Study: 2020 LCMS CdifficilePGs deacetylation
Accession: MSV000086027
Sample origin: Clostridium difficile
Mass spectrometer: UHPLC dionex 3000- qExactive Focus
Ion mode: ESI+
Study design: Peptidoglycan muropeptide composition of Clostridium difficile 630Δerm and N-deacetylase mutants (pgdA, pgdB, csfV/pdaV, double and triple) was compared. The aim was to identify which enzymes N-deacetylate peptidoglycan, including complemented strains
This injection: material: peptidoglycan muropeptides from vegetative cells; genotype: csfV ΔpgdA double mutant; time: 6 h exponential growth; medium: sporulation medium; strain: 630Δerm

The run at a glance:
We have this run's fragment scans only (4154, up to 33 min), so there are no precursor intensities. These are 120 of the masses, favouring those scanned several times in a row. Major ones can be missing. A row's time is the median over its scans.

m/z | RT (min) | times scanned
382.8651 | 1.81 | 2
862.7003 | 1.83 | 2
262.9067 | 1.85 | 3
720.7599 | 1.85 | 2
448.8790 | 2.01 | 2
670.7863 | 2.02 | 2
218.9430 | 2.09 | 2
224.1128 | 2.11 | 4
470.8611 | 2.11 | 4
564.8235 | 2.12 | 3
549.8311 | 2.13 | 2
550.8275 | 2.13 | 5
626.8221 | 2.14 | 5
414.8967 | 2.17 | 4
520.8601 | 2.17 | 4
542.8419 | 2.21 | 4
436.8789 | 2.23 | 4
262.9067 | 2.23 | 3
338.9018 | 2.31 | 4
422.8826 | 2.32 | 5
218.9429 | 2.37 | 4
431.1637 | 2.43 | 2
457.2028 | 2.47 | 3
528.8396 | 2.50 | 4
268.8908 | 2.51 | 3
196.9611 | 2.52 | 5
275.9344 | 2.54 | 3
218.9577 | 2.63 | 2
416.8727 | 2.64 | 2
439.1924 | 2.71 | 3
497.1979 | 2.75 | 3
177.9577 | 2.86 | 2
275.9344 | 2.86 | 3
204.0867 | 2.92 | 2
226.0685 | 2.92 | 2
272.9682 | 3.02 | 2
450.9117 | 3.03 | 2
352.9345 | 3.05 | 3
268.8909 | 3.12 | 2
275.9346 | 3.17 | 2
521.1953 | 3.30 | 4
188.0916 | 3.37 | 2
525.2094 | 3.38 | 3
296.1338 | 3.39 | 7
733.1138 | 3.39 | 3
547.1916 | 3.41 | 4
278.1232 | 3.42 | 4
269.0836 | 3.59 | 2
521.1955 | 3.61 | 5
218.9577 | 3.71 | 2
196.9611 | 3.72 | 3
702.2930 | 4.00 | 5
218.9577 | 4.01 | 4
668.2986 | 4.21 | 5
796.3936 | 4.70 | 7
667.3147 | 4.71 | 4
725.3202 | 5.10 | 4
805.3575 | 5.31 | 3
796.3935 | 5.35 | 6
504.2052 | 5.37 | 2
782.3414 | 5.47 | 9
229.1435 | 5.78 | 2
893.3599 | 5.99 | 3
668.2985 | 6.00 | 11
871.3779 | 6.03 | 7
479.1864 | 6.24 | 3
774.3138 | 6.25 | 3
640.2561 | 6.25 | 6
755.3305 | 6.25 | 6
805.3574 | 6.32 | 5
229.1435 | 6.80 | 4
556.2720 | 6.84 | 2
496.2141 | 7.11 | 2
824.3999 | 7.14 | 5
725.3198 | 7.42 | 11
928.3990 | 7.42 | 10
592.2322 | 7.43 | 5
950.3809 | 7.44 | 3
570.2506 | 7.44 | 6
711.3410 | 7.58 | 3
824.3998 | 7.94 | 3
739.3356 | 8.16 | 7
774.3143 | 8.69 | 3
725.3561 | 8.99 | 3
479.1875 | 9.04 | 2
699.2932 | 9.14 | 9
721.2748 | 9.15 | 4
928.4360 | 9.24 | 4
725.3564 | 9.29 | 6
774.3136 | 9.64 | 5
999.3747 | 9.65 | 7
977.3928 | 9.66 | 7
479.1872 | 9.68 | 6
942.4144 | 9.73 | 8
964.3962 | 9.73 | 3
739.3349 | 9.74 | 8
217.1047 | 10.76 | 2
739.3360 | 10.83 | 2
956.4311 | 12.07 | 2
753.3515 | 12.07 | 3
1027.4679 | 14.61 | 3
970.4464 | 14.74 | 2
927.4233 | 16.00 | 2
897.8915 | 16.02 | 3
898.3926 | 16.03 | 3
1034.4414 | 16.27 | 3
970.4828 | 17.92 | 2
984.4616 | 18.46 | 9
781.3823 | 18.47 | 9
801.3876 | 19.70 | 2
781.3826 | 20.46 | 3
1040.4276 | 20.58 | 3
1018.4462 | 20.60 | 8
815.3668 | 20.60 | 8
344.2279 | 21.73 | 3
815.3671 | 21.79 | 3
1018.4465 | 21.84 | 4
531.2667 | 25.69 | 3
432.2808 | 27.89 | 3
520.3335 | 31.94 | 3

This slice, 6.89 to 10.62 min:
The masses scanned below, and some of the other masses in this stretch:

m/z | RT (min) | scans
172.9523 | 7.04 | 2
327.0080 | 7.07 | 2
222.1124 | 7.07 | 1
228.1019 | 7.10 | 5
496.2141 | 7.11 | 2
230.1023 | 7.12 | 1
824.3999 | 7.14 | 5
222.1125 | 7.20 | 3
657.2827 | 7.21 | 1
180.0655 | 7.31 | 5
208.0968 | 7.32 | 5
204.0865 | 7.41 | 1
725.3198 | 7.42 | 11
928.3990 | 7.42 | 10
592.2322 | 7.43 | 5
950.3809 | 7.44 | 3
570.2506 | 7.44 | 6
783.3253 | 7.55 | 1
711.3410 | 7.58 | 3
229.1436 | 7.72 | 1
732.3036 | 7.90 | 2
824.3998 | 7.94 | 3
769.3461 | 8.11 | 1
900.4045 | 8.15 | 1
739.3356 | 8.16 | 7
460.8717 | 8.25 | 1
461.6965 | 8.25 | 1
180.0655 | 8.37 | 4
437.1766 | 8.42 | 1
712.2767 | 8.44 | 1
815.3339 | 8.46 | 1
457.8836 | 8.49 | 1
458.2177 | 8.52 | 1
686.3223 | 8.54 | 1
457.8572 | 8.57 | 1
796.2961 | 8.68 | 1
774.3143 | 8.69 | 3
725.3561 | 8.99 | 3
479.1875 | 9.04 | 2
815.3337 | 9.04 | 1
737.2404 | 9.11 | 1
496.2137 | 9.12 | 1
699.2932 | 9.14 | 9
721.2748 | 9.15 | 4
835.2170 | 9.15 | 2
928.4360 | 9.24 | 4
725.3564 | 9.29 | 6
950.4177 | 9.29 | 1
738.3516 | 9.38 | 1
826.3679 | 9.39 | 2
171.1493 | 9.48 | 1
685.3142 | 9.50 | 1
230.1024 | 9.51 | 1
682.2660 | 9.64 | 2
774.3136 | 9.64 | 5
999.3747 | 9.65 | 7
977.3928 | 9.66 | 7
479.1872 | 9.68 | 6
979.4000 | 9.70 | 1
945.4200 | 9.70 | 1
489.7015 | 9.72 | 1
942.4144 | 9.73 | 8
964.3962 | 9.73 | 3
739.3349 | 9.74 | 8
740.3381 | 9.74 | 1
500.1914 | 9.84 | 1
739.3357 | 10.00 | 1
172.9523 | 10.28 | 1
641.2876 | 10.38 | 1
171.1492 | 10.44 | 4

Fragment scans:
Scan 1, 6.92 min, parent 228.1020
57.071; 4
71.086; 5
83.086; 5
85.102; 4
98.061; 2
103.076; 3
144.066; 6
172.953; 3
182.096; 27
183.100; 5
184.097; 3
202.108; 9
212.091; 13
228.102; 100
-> C14H14NO2+; most likely C14H13NO2 as [M+H]+. No structure assigned.

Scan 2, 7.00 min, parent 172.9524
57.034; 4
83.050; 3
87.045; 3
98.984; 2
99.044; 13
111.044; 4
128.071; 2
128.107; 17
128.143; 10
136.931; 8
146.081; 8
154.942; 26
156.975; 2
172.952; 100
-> Losses from the precursor: H2O to 154.942, 2 H2O to 136.931.

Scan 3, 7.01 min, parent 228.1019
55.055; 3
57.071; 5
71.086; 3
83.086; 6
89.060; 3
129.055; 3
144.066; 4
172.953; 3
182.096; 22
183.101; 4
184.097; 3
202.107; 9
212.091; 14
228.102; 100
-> C14H14NO2+; most likely C14H13NO2 as [M+H]+. No structure assigned.

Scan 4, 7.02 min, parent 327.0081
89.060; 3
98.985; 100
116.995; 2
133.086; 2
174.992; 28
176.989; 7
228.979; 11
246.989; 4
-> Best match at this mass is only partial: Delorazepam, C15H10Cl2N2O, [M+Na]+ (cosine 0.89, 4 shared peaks).

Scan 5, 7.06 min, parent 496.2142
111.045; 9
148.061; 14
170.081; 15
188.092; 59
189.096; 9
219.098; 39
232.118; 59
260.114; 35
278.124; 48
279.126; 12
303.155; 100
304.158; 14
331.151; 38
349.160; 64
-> Formula candidates: C23H34N3O7S+, score 0.22. Small ions: 170.081 C8H12NO3+, 148.061 C5H10NO4+, 111.045 C6H7O2+.

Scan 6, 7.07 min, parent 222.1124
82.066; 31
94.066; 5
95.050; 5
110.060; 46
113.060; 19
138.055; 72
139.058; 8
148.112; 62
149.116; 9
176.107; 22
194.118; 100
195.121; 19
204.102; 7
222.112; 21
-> C12H16NO3+; most likely C12H15NO3 as [M+H]+. No structure assigned. (p = 0.82).
Assigned peaks:
- 82.066 C5H8N+
- 94.066 C6H8N+
- 95.050 C6H7O+
- 110.060 C6H8NO+
- 113.060 C6H9O2+
- 138.055 C7H8NO2+ (C5H8O lost)
- 148.112 C10H14N+ (C2H2O3 lost)
- 176.107 C11H14NO+ (CH2O2 lost)
- 194.118 C11H16NO2+ (CO lost)
- 204.102 C12H14NO2+ (H2O lost)
- 222.112 precursor

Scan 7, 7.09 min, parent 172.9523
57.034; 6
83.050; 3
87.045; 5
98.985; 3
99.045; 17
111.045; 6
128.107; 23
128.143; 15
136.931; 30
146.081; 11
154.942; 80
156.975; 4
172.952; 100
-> Losses from the precursor: H2O to 154.942.

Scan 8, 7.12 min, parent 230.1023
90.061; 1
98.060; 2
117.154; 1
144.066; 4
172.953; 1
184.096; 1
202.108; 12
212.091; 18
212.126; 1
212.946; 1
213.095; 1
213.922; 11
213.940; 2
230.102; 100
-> C10H16NO5+; most likely C10H15NO5 as [M+H]+. No structure assigned. (p = 0.75).
Assigned peaks:
- 98.060 C5H8NO+
- 144.066 C6H10NO3+ (C4H6O2 lost)
- 202.108 C9H16NO4+ (CO lost)
- 212.091 C10H14NO4+ (H2O lost)
- 230.102 precursor

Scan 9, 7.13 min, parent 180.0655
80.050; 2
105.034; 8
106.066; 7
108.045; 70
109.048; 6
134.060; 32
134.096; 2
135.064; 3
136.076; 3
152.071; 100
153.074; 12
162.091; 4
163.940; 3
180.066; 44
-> C9H10NO3+; most likely C9H9NO3 as [M+H]+. No structure assigned. (p = 0.90).
Assigned peaks:
- 105.034 C7H5O+ (C2H5NO2 lost)
- 106.066 C7H8N+ (C2H2O3 lost)
- 108.045 C6H6NO+ (C3H4O2 lost)
- 134.060 C8H8NO+ (CH2O2 lost)
- 152.071 C8H10NO2+ (CO lost)
- 180.066 precursor

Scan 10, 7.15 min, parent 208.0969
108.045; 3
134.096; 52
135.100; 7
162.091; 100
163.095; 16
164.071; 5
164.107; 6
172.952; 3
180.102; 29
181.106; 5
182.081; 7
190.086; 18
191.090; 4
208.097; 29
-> C11H14NO3+; most likely C11H13NO3 as [M+H]+. No structure assigned. (p = 0.77).
Assigned peaks:
- 134.096 C9H12N+ (C2H2O3 lost)
- 162.091 C10H12NO+ (CH2O2 lost)
- 164.071 C9H10NO2+ (C2H4O lost)
- 164.107 C10H14NO+ (CO2 lost)
- 180.102 C10H14NO2+ (CO lost)
- 182.081 C9H12NO3+ (C2H2 lost)
- 190.086 C11H12NO2+ (H2O lost)
- 208.097 precursor

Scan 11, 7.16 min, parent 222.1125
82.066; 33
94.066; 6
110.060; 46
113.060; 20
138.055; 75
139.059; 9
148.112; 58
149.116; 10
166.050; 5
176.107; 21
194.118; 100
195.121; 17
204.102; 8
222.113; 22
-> C12H16NO3+; most likely C12H15NO3 as [M+H]+. No structure assigned. (p = 0.82).
Assigned peaks:
- 82.066 C5H8N+
- 94.066 C6H8N+
- 110.060 C6H8NO+
- 113.060 C6H9O2+
- 138.055 C7H8NO2+ (C5H8O lost)
- 148.112 C10H14N+ (C2H2O3 lost)
- 166.050 C8H8NO3+ (C4H8 lost)
- 176.107 C11H14NO+ (CH2O2 lost)
- 194.118 C11H16NO2+ (CO lost)
- 204.102 C12H14NO2+ (H2O lost)
- 222.113 precursor

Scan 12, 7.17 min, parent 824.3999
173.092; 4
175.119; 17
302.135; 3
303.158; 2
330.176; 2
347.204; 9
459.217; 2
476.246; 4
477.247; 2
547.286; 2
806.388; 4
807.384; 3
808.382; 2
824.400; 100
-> Small ions: 173.092 C7H13N2O3+.

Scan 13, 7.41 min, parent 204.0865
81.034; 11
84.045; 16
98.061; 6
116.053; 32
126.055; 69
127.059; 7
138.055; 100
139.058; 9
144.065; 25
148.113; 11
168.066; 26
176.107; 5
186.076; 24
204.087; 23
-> Small ions: 144.065 C6H10NO3+, 138.055 C7H8NO2+, 126.055 C6H8NO2+, 98.061 C5H8NO+, 84.045 C4H6NO+, 81.034 C5H5O+.

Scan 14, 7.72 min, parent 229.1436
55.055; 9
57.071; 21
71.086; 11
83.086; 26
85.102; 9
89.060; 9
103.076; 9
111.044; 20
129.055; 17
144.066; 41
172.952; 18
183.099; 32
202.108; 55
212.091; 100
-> Ion formula probably C10H22NaO4+. This spectrum alone may not be enough to confirm it.

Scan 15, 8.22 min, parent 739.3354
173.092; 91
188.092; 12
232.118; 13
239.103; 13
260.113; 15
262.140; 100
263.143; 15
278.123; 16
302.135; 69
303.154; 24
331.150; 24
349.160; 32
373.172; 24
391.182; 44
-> Small ions: 173.092 C7H13N2O3+.

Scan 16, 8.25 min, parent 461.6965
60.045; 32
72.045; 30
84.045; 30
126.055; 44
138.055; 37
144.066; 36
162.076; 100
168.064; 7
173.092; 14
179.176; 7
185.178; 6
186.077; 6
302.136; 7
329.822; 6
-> Small ions: 173.092 C7H13N2O3+, 144.066 C6H10NO3+, 138.055 C7H8NO2+, 126.055 C6H8NO2+, 84.045 C4H6NO+, 72.045 C3H6NO+.

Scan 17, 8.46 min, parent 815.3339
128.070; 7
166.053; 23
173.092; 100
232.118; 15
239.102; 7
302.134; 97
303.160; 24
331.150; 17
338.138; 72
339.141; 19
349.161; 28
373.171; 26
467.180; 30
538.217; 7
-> Small ions: 173.092 C7H13N2O3+, 128.070 C6H10NO2+.

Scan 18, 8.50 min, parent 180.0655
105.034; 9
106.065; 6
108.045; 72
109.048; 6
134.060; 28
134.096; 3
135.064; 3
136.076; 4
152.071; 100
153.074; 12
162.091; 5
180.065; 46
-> C9H10NO3+; most likely C9H9NO3 as [M+H]+. No structure assigned. (p = 0.90).
Assigned peaks:
- 105.034 C7H5O+ (C2H5NO2 lost)
- 106.065 C7H8N+ (C2H2O3 lost)
- 108.045 C6H6NO+ (C3H4O2 lost)
- 134.060 C8H8NO+ (CH2O2 lost)
- 152.071 C8H10NO2+ (CO lost)
- 180.065 precursor

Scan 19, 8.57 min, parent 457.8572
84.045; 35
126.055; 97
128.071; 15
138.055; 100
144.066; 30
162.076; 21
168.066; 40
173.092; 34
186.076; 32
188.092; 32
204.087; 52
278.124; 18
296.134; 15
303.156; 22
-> Small ions: 173.092 C7H13N2O3+, 168.066 C8H10NO3+, 144.066 C6H10NO3+, 138.055 C7H8NO2+, 128.071 C6H10NO2+, 126.055 C6H8NO2+, 84.045 C4H6NO+.

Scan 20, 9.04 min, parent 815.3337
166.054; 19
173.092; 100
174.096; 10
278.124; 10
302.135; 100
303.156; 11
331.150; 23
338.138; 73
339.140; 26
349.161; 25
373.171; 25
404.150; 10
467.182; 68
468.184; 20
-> Small ions: 173.092 C7H13N2O3+.

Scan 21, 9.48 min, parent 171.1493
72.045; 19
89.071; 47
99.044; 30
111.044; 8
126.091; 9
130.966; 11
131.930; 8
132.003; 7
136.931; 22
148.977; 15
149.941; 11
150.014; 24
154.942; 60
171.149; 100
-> C9H19N2O+; most likely C9H18N2O as [M+H]+. No structure assigned. Much of the strong signal is not assigned to this ion.

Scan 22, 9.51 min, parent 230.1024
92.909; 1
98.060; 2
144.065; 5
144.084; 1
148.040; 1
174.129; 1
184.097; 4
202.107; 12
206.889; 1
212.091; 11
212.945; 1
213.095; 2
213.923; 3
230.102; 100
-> C10H16NO5+; most likely C10H15NO5 as [M+H]+. No structure assigned. (p = 0.72).
Assigned peaks:
- 98.060 C5H8NO+
- 144.065 C6H10NO3+ (C4H6O2 lost)
- 148.040 C8H6NO2+
- 184.097 C9H14NO3+ (CH2O2 lost)
- 202.107 C9H16NO4+ (CO lost)
- 212.091 C10H14NO4+ (H2O lost)
- 230.102 precursor

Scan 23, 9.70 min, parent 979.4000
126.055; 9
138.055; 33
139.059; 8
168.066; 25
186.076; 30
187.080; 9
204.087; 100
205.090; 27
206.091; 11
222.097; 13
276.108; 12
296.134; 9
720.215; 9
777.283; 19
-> Small ions: 168.066 C8H10NO3+, 138.055 C7H8NO2+, 126.055 C6H8NO2+.

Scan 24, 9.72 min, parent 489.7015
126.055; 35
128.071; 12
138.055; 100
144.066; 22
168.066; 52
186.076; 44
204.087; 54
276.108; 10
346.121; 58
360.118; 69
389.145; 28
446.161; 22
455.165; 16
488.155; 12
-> Small ions: 168.066 C8H10NO3+, 144.066 C6H10NO3+, 138.055 C7H8NO2+, 128.071 C6H10NO2+, 126.055 C6H8NO2+.

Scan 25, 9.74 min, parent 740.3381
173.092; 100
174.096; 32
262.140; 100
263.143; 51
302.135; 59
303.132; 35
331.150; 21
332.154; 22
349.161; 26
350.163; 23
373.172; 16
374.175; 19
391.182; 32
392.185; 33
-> Small ions: 173.092 C7H13N2O3+.

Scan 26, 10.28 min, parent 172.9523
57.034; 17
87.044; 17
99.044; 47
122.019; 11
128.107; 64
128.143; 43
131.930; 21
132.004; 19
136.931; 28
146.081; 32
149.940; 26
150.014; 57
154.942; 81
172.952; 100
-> Losses from the precursor: H2O to 154.942.

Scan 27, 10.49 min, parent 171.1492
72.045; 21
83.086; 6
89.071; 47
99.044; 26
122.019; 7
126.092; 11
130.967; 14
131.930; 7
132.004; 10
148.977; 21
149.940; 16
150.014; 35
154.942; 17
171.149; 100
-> C9H19N2O+; most likely C9H18N2O as [M+H]+. No structure assigned.

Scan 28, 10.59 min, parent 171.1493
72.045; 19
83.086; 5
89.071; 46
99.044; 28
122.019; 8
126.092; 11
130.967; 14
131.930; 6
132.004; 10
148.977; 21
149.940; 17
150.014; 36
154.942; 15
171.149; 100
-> C9H19N2O+; most likely C9H18N2O as [M+H]+. No structure assigned.

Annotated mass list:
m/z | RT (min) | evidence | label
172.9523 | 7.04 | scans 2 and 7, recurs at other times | no label (perhaps background, or a peak's tail)
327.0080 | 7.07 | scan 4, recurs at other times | no label (perhaps background, or a peak's tail)
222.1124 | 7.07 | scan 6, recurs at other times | probably C12H15NO3 [M+H]+ (perhaps background, or a peak's tail)
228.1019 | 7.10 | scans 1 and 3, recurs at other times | probably C14H13NO2 [M+H]+ (perhaps background, or a peak's tail)
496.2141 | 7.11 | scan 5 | no label
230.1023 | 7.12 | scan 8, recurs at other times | probably C10H15NO5 [M+H]+ (perhaps background, or a peak's tail)
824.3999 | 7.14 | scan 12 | no label
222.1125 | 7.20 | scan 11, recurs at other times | probably C12H15NO3 [M+H]+ (perhaps background, or a peak's tail)
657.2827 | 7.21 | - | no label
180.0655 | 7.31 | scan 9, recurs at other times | probably C9H9NO3 [M+H]+ (perhaps background, or a peak's tail)
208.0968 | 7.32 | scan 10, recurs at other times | probably C11H13NO3 [M+H]+ (perhaps background, or a peak's tail)
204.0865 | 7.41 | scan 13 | no label
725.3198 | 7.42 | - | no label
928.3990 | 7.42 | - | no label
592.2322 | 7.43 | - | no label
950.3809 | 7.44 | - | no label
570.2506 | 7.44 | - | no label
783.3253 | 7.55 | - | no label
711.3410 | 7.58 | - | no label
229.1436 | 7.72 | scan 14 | tentatively C10H22NaO4+
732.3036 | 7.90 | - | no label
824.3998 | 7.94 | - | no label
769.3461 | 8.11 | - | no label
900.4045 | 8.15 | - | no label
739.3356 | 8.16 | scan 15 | no label
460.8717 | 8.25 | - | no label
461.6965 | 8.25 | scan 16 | no label
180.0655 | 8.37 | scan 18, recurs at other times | probably C9H9NO3 [M+H]+ (perhaps background, or a peak's tail)
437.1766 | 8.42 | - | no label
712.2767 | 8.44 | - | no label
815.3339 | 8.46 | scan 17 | no label
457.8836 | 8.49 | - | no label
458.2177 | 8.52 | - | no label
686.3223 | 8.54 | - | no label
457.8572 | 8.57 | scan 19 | no label
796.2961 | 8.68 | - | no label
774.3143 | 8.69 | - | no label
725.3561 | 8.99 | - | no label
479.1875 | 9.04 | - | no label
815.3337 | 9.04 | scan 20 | no label
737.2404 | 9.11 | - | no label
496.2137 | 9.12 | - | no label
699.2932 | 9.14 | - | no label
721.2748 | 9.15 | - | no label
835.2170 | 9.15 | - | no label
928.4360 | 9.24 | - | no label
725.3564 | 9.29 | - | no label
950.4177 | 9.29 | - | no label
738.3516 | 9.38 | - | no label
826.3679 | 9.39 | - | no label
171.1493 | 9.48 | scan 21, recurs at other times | probably C9H18N2O [M+H]+ (the spectrum may be mixed) (perhaps background, or a peak's tail)
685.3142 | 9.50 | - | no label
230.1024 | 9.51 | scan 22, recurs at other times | probably C10H15NO5 [M+H]+ (perhaps background, or a peak's tail)
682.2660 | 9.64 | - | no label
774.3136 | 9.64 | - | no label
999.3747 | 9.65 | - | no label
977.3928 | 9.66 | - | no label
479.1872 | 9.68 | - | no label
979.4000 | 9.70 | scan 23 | no label
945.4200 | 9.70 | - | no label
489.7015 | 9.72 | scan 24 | no label
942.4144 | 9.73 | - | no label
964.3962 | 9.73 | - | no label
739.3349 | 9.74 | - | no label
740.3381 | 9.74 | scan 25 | no label
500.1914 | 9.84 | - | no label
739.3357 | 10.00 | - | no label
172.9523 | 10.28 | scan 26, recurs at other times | no label (perhaps background, or a peak's tail)
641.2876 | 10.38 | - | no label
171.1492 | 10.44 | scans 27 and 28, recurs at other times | probably C9H18N2O [M+H]+ (perhaps background, or a peak's tail)